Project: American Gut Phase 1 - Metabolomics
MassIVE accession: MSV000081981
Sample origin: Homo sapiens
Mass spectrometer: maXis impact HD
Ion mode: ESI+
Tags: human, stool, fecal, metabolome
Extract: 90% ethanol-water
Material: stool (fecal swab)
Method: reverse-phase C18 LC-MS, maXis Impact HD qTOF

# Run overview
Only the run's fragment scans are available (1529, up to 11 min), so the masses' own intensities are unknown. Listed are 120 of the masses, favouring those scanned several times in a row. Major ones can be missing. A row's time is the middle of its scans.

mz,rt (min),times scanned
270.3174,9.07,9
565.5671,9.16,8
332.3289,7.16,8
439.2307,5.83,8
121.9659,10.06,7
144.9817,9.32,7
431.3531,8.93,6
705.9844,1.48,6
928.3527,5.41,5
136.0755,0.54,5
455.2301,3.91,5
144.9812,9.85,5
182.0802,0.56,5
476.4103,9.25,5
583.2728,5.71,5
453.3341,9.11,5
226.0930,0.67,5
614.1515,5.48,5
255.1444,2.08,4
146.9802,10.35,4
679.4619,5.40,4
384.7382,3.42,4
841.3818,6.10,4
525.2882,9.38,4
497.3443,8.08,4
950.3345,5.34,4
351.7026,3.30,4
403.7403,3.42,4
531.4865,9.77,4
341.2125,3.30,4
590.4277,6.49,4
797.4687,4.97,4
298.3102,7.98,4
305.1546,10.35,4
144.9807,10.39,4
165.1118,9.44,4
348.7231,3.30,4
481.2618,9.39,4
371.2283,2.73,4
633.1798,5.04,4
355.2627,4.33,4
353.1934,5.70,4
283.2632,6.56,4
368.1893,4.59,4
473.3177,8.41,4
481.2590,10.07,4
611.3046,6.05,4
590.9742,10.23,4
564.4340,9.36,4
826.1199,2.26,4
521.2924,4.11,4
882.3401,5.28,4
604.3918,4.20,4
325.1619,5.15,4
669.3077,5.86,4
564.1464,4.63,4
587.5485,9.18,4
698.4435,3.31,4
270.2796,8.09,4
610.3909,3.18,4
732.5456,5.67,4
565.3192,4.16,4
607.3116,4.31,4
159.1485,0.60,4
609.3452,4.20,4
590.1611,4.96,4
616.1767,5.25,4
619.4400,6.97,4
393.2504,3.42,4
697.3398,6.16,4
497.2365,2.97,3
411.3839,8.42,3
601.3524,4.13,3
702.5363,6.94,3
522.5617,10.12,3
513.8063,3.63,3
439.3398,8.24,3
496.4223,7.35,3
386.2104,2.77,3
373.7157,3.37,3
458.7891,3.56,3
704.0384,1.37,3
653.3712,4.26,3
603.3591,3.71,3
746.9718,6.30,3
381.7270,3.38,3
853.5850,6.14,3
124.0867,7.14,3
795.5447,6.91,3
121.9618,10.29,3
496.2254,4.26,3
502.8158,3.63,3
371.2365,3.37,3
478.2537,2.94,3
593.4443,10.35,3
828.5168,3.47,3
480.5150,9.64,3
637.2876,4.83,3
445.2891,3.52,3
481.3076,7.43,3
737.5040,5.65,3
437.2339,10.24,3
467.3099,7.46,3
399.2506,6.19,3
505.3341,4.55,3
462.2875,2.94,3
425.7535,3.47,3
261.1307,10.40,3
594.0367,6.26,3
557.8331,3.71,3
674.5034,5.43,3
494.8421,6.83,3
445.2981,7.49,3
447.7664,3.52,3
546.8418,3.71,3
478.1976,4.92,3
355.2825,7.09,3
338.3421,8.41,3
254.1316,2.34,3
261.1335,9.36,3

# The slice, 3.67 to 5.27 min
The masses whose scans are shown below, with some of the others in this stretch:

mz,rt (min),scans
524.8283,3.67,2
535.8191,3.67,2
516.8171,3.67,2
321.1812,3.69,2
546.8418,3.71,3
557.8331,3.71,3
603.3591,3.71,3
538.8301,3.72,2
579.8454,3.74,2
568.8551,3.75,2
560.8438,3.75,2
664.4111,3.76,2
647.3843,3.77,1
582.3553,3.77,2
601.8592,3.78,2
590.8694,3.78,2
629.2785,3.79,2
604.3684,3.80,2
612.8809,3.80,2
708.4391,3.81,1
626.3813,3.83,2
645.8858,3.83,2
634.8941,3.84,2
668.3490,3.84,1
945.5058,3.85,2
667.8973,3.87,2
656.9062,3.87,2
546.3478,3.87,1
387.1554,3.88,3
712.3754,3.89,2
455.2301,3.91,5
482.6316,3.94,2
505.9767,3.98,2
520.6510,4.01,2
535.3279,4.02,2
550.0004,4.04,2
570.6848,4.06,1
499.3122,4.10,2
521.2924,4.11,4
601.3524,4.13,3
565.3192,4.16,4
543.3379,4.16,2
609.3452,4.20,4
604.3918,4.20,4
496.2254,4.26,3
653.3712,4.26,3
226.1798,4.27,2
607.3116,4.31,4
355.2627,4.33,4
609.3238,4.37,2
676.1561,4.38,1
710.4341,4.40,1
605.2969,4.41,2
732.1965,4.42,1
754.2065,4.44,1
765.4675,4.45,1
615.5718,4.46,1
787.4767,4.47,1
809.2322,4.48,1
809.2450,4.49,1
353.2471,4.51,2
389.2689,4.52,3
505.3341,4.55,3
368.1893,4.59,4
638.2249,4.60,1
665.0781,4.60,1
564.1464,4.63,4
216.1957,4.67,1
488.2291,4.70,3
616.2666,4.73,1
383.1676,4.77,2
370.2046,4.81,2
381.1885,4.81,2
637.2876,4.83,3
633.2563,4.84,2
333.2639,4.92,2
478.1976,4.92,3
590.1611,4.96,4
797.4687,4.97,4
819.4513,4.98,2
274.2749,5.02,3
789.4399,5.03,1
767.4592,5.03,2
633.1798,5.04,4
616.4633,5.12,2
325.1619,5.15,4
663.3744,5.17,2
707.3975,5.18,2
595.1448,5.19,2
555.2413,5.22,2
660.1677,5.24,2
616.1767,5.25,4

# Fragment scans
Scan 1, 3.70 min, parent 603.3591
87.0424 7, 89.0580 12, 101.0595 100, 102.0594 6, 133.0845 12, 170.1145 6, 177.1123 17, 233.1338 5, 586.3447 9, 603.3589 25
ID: Ion formula C27H55O14+; adduct and structure open.
Ranked candidates for C27H54O14 [M+H]+: 0.14 CCOC(=O)CCOCCOCCOCCOCCOCCOCCOCCOCCOCCOCCOCCO | 0.03 OCCOCCOCCOCCOCCOCCOCCOCCOCCOCCOCCOCCOCC1CO1 | 0.83 not listed
Fragment ions: m/z 101.0595 C5H9O2+ | m/z 177.1123 C8H17O4+ | m/z 603.3589 precursor

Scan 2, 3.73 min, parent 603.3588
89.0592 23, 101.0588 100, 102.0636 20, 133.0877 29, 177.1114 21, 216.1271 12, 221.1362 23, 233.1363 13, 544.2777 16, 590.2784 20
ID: Ion formula probably C27H55O14+.

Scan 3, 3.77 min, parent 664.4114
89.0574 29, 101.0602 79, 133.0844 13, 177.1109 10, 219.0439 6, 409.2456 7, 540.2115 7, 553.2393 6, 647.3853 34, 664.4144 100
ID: Ion formula C29H62NO15+; adduct and structure open.
Ranked candidates for C29H58O15 [M+NH4]+: 0.14 CCOC(=O)CCOCCOCCOCCOCCOCCOCCOCCOCCOCCOCCOCCOCCO | 0.07 OCCOCCOCCOCCOCCOCCOCCOCCOCCOCCOCCOCCOCCOCC1CO1 | 0.79 not listed
Fragment ions: m/z 101.0602 C5H9O2+ | m/z 177.1109 C8H17O4+ | m/z 647.3853 C29H59O15+ loss of NH3 | m/z 664.4144 precursor

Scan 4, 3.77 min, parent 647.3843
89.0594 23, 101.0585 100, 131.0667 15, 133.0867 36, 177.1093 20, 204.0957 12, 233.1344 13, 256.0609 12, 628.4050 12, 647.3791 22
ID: Ion formula C29H59O15+; adduct and structure open. Another ion of the same compound would help confirm this.
Fragment ions: m/z 89.0594 C4H9O2+ | m/z 101.0585 C5H9O2+ | m/z 647.3791 precursor

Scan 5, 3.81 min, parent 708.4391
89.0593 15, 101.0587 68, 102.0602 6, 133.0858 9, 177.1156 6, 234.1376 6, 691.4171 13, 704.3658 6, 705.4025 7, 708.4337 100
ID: Small ions: 133.0858 C6H13O3+, 89.0593 C4H9O2+. Often a marker: 89.0593 (polyethylene glycol unit); isomers are possible.

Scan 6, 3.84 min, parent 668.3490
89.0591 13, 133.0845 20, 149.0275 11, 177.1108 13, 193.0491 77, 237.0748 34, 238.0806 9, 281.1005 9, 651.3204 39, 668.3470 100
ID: C30H54NO15+; most likely C30H50O15 as [M+NH4]+. No structure assigned. Class: Benzene and substituted derivatives.
Fragment ions: m/z 89.0591 C4H9O2+ | m/z 177.1108 C8H17O4+ | m/z 193.0491 C10H9O4+ | m/z 237.0748 C12H13O5+ | m/z 281.1005 C14H17O6+ | m/z 651.3204 C30H51O15+ loss of NH3 | m/z 668.3470 precursor

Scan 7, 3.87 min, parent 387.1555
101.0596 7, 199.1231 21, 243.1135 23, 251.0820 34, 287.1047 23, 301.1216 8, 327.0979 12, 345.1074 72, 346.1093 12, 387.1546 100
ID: C20H23N2O6+; most likely C20H22N2O6 as [M+H]+. No structure assigned.
Fragment ions: m/z 101.0596 C5H9O2+ | m/z 199.1231 C13H15N2+ | m/z 243.1135 C14H15N2O2+ | m/z 251.0820 C15H11N2O2+ | m/z 327.0979 C17H15N2O5+ loss of C3H8O | m/z 345.1074 C17H17N2O6+ loss of C3H6 | m/z 387.1546 precursor

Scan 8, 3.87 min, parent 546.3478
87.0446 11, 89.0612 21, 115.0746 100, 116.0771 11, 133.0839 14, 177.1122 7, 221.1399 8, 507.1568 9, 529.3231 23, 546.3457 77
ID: Ion formula C24H52NO12+; adduct and structure open.
Fragment ions: m/z 87.0446 C4H7O2+ | m/z 115.0746 C6H11O2+ | m/z 177.1122 C8H17O4+ | m/z 529.3231 C24H49O12+ loss of NH3 | m/z 546.3457 precursor

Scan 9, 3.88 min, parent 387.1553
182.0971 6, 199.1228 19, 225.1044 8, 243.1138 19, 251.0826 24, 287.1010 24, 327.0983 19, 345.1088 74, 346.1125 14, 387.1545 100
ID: C20H23N2O6+; most likely C20H22N2O6 as [M+H]+. No structure assigned. Class: Benzene and substituted derivatives.
Fragment ions: m/z 199.1228 C13H15N2+ | m/z 287.1010 C15H15N2O4+ | m/z 327.0983 C17H15N2O5+ loss of C3H8O | m/z 345.1088 C17H17N2O6+ loss of C3H6 | m/z 387.1545 precursor

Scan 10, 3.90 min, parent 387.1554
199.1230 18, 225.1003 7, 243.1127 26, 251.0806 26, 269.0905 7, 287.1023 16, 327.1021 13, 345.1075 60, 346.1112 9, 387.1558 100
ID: C20H23N2O6+; most likely C20H22N2O6 as [M+H]+. No structure assigned. Class: Benzene and substituted derivatives.
Fragment ions: m/z 199.1230 C13H15N2+ | m/z 225.1003 C14H13N2O+ | m/z 243.1127 C14H15N2O2+ | m/z 251.0806 C15H11N2O2+ | m/z 269.0905 C15H13N2O3+ | m/z 287.1023 C15H15N2O4+ | m/z 345.1075 C17H17N2O6+ loss of C3H6 | m/z 387.1558 precursor

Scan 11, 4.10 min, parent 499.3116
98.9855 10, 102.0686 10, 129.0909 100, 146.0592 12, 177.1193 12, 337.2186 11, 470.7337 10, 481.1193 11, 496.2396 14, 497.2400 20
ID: Small ions: 129.0909 C7H13O2+.

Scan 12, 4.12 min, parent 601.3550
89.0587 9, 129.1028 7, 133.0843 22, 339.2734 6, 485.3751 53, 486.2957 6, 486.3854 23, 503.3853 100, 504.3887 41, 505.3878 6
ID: C30H53N2O8S+; most likely C30H52N2O8S as [M+H]+. No structure assigned. Class: Steroids and steroid derivatives.
Fragment ions: m/z 129.1028 C6H13N2O+ | m/z 485.3751 C27H53N2O3S+ | m/z 503.3853 C30H51N2O4+ loss of H2O4S

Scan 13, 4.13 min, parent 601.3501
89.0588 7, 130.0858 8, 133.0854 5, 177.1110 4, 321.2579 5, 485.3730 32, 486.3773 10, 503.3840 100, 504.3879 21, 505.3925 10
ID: C30H53N2O8S+; most likely C30H52N2O8S as [M+H]+. No structure assigned. Class: Steroids and steroid derivatives.
Fragment ions: m/z 130.0858 C6H12NO2+ | m/z 485.3730 C27H53N2O3S+ | m/z 503.3840 C30H51N2O4+ loss of H2O4S

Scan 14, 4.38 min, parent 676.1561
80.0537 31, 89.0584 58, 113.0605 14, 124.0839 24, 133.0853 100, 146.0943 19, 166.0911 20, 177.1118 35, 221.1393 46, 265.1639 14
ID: No confident match or formula.

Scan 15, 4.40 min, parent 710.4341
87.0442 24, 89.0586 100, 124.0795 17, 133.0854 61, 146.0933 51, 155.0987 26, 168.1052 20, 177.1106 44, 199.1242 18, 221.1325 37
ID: Small ions: 89.0586 C4H9O2+, 87.0442 C4H7O2+. Often a marker: 89.0586 (polyethylene glycol unit); isomers are possible.

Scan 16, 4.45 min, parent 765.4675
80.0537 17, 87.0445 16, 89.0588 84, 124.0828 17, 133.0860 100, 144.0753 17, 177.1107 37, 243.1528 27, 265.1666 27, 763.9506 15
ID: Small ions: 133.0860 C6H13O3+, 89.0588 C4H9O2+, 87.0445 C4H7O2+. Often a marker: 133.0860 (polyethylene glycol unit), 89.0588 (polyethylene glycol unit); isomers are possible.

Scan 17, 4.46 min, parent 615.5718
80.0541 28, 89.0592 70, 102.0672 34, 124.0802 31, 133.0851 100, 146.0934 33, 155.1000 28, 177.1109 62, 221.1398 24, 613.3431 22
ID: Small ions: 89.0592 C4H9O2+. Often a marker: 89.0592 (polyethylene glycol unit); isomers are possible.

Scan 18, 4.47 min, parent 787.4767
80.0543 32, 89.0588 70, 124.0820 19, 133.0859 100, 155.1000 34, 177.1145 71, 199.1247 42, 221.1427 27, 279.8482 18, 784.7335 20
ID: Small ions: 133.0859 C6H13O3+, 89.0588 C4H9O2+. Often a marker: 133.0859 (polyethylene glycol unit), 89.0588 (polyethylene glycol unit); isomers are possible.

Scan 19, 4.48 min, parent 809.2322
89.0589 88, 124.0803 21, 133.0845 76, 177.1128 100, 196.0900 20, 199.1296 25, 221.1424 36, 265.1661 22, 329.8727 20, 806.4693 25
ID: Small ions: 89.0589 C4H9O2+. Often a marker: 89.0589 (polyethylene glycol unit); isomers are possible.

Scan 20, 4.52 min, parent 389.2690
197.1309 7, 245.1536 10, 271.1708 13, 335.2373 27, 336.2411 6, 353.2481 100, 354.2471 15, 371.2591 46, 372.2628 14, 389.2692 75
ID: Ion formula C24H37O4+; adduct and structure open. Class: Steroids and steroid derivatives.
Fragment ions: m/z 197.1309 C15H17+ | m/z 245.1536 C16H21O2+ | m/z 335.2373 C24H31O+ loss of 3 H2O | m/z 353.2481 C24H33O2+ loss of 2 H2O | m/z 371.2591 C24H35O3+ loss of H2O | m/z 389.2692 precursor

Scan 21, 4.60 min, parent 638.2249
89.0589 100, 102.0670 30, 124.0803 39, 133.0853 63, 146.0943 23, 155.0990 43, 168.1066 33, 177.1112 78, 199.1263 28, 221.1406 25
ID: Small ions: 89.0589 C4H9O2+. Often a marker: 89.0589 (polyethylene glycol unit); isomers are possible.

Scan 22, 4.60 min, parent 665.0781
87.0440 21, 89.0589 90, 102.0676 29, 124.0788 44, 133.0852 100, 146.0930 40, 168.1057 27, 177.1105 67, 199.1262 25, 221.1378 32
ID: Small ions: 89.0589 C4H9O2+, 87.0440 C4H7O2+. Often a marker: 89.0589 (polyethylene glycol unit); isomers are possible.

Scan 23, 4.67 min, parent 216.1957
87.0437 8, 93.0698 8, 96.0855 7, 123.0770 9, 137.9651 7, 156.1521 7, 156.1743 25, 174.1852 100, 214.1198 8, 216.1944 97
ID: C12H26NO2+; most likely C12H25NO2 as [M+H]+. No structure assigned.
Ranked candidates for C12H25NO2 [M+H]+: 0.15 CC(=O)NCCCCCCCCCCO (in silico) | 0.04 CCCCCCCCN(CCO)C(C)=O (in silico) | 0.81 not listed
Fragment ions: m/z 87.0437 C4H7O2+ | m/z 93.0698 C7H9+ | m/z 156.1743 C10H22N+ loss of C2H4O2 | m/z 174.1852 C10H24NO+ loss of C2H2O | m/z 216.1944 precursor

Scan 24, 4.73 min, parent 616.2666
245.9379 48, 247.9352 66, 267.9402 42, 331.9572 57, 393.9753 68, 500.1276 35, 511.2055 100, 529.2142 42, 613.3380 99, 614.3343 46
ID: No annotation.

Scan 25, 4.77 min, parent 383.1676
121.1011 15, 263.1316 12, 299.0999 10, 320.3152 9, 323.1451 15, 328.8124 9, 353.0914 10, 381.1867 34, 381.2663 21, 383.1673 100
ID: Ion formula probably C17H28NaO8+. This scan alone may not settle the call.

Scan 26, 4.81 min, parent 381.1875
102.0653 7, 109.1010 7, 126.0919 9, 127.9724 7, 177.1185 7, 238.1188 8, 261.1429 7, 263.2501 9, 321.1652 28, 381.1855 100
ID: Ion formula probably C18H30NaO7+. This scan alone may not settle the call.

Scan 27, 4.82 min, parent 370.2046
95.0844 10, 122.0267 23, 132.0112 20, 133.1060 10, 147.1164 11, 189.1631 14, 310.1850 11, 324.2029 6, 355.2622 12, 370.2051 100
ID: Ion formula C19H32NO4S+; adduct and structure open.

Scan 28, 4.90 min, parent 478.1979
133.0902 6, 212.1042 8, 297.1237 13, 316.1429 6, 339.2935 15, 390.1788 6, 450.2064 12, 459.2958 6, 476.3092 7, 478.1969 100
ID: Ion formula probably C26H28N3O6+. This scan alone may not settle the call.

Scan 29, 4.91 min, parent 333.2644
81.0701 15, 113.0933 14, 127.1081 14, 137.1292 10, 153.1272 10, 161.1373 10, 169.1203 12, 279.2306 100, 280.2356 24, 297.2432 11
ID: Ion formula probably C18H37O5+.
Ranked candidates for C18H36O5 [M+H]+: 0.21 Isophloionolic acid, O=C(O)CCCCCCCC(O)C(O)CCCCCCCCO | 0.08 9,10,13-trihydroxystearic acid, CCCCCC(O)CCC(O)C(O)CCCCCCCC(=O)O | 0.06 9,10,12-trihydroxyoctadecanoic acid, CCCCCCC(O)CC(O)C(O)CCCCCCCC(=O)O | 0.04 9,10,14-trihydroxyoctadecanoic acid, CCCCC(O)CCCC(O)C(O)CCCCCCCC(=O)O | 0.61 not listed
Fragment ions: m/z 81.0701 C6H9+ | m/z 153.1272 C10H17O+ | m/z 279.2306 C18H31O2+ loss of 3 H2O | m/z 297.2432 C18H33O3+ loss of 2 H2O

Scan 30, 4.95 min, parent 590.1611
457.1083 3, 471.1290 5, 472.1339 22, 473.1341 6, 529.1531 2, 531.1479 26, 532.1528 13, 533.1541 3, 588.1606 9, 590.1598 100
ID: Candidate ion formulas, none certain: C26H28N3O13+ 0.08.

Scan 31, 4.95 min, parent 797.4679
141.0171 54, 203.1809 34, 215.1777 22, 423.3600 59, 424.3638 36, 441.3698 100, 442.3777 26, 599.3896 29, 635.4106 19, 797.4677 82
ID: Ion formula C42H69O14+; adduct and structure open.
Fragment ions: m/z 141.0171 C6H5O4+ | m/z 215.1777 C16H23+ | m/z 423.3600 C30H47O+ | m/z 441.3698 C30H49O2+ | m/z 442.3777 C30H50O2+• | m/z 599.3896 C36H55O7+ | m/z 635.4106 C36H59O9+ | m/z 797.4677 precursor

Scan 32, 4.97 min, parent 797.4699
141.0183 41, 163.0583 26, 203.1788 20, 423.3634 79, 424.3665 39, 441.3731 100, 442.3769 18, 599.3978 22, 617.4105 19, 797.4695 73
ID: [M+H]+ of C42H68O14; a weak lead is Soyasaponin III, CC1(C)CC(O)C2(C)CCC3(C)C(=CCC4C5(C)CCC(OC6OC(C(=O)O)C(O)C(O)C6OC6OC(CO)C(O)C(O)C6O)C(C)(CO)C5CCC43C)C2C1 or something close to it. Class: Prenol lipids.
Fragment ions: m/z 141.0183 C6H5O4+ | m/z 203.1788 C15H23+ | m/z 423.3634 C30H47O+ | m/z 441.3731 C30H49O2+ | m/z 599.3978 C29H59O12+ | m/z 617.4105 C29H61O13+ | m/z 797.4695 precursor

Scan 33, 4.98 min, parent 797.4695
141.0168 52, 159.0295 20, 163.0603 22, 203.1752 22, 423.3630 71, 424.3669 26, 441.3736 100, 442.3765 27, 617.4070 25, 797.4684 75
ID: Ion formula C42H69O14+; adduct and structure open.
Ranked candidates for C42H68O14 [M+H]+: 0.14 Soyasaponin III, CC1(C)CC(O)C2(C)CCC3(C)C(=CCC4C5(C)CCC(OC6OC(C(=O)O)C(O)C(O)C6OC6OC(CO)C(O)C(O)C6O)C(C)(CO)C5CCC43C)C2C1 | 0.05 CC1(C)CCC2(CO)C(O)CC3(C)C(=CCC4C5(C)CCC(OC6OC(C(=O)O)C(O)C(OC7OC(CO)C(O)C(O)C7O)C6O)C(C)(C)C5CCC43C)C2C1 | 0.81 not listed
Fragment ions: m/z 141.0168 C6H5O4+ | m/z 163.0603 C6H11O5+ | m/z 423.3630 C30H47O+ | m/z 441.3736 C30H49O2+ | m/z 617.4070 C29H61O13+ | m/z 797.4684 precursor

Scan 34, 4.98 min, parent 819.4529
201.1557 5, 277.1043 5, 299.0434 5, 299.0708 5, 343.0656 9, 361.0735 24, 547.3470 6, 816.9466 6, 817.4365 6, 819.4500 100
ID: Elutes with scan 32, and the two masses fit one molecule, C42H68O14, as [M+H]+ there and [M+Na]+ here. That would make the ion C42H68NaO14+.

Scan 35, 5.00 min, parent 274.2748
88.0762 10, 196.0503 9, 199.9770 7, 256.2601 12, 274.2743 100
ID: Ion formula C16H36NO2+; adduct and structure open.

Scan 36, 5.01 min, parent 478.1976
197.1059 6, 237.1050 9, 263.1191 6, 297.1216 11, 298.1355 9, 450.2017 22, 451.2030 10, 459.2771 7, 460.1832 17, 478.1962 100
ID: Ion formula probably C26H28N3O6+.
Ranked candidates for C26H27N3O6 [M+H]+: 0.19 CC1(C)C=Cc2c(ccc(C3=CC45NC(=O)C6(CCCN6C4=O)CC5C(C)(C)C3=O)c2[N+](=O)[O-])O1 | 0.81 not listed
Fragment ions: m/z 197.1059 C13H13N2+ | m/z 297.1216 C17H17N2O3+ | m/z 298.1355 C22H18O+• | m/z 450.2017 C25H28N3O5+ loss of CO | m/z 460.1832 C26H26N3O5+ loss of H2O | m/z 478.1962 precursor

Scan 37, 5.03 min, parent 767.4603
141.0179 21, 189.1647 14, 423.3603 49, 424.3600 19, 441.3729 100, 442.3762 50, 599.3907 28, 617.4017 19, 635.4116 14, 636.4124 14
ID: [M+H]+ of C41H66O13; a weak lead is Soyasaponin IV, CC1(C)CC(O)C2(C)CCC3(C)C(=CCC4C5(C)CCC(OC6OC(C(=O)O)C(O)C(O)C6OC6OCC(O)C(O)C6O)C(C)(CO)C5CCC43C)C2C1 or something close to it.
Ranked candidates for C41H66O13 [M+H]+: 0.16 Soyasaponin IV, CC1(C)CC(O)C2(C)CCC3(C)C(=CCC4C5(C)CCC(OC6OC(C(=O)O)C(O)C(O)C6OC6OCC(O)C(O)C6O)C(C)(CO)C5CCC43C)C2C1 | 0.84 not listed
Fragment ions: m/z 141.0179 C6H5O4+ | m/z 423.3603 C30H47O+ | m/z 441.3729 C30H49O2+ | m/z 599.3907 C36H55O7+ | m/z 617.4017 C36H57O8+ | m/z 635.4116 C36H59O9+

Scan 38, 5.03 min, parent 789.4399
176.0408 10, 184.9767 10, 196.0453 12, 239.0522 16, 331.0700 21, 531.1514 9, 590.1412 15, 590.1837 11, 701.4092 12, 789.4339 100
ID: Appears at about the same time as scan 37, and together they fit one molecule, C41H66O13, as [M+H]+ there and [M+Na]+ here. The ion is then C41H66NaO13+.

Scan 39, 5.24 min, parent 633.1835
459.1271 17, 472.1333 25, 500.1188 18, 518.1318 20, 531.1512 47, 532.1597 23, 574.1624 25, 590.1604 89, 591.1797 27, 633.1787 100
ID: No confident match or formula.

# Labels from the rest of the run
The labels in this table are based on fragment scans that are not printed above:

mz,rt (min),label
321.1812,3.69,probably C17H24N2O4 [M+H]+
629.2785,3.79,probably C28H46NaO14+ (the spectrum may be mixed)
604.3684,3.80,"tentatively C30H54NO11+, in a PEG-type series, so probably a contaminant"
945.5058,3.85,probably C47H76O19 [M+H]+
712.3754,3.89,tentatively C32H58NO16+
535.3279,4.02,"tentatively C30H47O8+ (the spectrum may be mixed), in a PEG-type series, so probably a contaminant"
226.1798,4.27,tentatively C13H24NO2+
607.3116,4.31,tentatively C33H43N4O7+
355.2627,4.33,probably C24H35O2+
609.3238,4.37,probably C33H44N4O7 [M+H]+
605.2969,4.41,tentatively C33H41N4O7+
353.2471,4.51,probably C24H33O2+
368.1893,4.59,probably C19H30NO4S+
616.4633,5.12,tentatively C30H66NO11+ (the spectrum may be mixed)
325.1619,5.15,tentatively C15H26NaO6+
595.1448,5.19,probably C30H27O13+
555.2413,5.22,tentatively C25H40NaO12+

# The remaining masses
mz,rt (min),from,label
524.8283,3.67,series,"likely an ethoxylated polymer, one of a series with steps of C2H4O"
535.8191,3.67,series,"likely an ethoxylated polymer, one of a series with steps of C2H4O"
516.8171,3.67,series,"likely an ethoxylated polymer, one of a series with steps of C2H4O"
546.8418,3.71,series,"likely an ethoxylated polymer, one of a series with steps of C2H4O"
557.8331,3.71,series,"likely an ethoxylated polymer, one of a series with steps of C2H4O"
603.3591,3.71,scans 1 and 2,"C27H55O14+, in a PEG-type series, so probably a contaminant"
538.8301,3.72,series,"likely an ethoxylated polymer, one of a series with steps of C2H4O"
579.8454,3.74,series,"likely an ethoxylated polymer, one of a series with steps of C2H4O"
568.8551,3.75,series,"likely an ethoxylated polymer, one of a series with steps of C2H4O"
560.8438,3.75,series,"likely an ethoxylated polymer, one of a series with steps of C2H4O"
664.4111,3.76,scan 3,C29H62NO15+
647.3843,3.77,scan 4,"probably C29H59O15+, in a PEG-type series, so probably a contaminant"
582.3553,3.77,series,"likely an ethoxylated polymer, one of a series with steps of C2H4O"
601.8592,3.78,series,"likely an ethoxylated polymer, one of a series with steps of C2H4O"
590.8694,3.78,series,"likely an ethoxylated polymer, one of a series with steps of C2H4O"
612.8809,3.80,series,"likely an ethoxylated polymer, one of a series with steps of C2H4O"
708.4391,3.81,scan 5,not assigned
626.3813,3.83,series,"likely an ethoxylated polymer, one of a series with steps of C2H4O"
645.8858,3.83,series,"likely an ethoxylated polymer, one of a series with steps of C2H4O"
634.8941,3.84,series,"likely an ethoxylated polymer, one of a series with steps of C2H4O"
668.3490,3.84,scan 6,probably C30H50O15 [M+NH4]+
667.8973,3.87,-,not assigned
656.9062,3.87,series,"likely an ethoxylated polymer, one of a series with steps of C2H4O"
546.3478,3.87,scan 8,C24H52NO12+
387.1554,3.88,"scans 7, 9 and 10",probably C20H22N2O6 [M+H]+
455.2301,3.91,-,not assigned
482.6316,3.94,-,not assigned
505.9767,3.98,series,"likely an ethoxylated polymer, one of a series with steps of C2H4O"
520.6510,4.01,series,"likely an ethoxylated polymer, one of a series with steps of C2H4O"
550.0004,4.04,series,"likely an ethoxylated polymer, one of a series with steps of C2H4O"
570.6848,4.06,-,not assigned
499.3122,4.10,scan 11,not assigned
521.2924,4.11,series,"likely an ethoxylated polymer, one of a series with steps of C2H4O"
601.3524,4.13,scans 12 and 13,probably C30H52N2O8S [M+H]+
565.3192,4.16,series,"likely an ethoxylated polymer, one of a series with steps of C2H4O"
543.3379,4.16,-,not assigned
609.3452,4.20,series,"likely an ethoxylated polymer, one of a series with steps of C2H4O"
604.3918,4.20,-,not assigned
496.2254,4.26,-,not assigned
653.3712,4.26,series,"likely an ethoxylated polymer, one of a series with steps of C2H4O"
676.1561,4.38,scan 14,not assigned
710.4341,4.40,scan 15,not assigned
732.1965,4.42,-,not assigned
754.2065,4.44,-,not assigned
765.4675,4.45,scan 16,not assigned
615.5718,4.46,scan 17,not assigned
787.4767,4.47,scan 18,not assigned
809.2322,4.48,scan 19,not assigned
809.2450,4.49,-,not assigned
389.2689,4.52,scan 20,C24H37O4+
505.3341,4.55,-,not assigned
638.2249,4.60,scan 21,not assigned
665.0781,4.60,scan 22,not assigned
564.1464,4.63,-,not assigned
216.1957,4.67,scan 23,probably C12H25NO2 [M+H]+
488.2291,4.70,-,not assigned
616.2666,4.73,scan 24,not assigned
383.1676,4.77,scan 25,tentatively C17H28NaO8+
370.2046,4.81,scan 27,probably C19H32NO4S+
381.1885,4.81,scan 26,tentatively C18H30NaO7+
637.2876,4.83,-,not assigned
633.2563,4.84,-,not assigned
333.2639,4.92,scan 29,tentatively C18H37O5+
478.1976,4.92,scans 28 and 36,tentatively C26H28N3O6+
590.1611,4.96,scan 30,not assigned
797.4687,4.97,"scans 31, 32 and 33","tentatively Soyasaponin III or an isomer, C42H68O14 [M+H]+"
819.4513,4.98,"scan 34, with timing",probably [M+Na]+ of the molecule that gives 797.4687 (tentatively Soyasaponin III or an isomer)
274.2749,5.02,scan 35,probably C16H36NO2+
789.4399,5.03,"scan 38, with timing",probably [M+Na]+ of the molecule that gives 767.4592 (tentatively Soyasaponin IV or an isomer)
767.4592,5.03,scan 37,"tentatively Soyasaponin IV or an isomer, C41H66O13 [M+H]+"
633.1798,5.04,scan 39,not assigned
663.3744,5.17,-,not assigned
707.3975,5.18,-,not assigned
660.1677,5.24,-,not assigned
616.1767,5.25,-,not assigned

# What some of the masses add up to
- At 4.97 min, 2 masses probably come from one molecule, tentatively Soyasaponin III or an isomer (C42H68O14): 797.4687 [M+H]+ and 819.4513 [M+Na]+.
- At 5.03 min, 2 masses probably come from one molecule, tentatively Soyasaponin IV or an isomer (C41H66O13): 767.4592 [M+H]+ and 789.4399 [M+Na]+.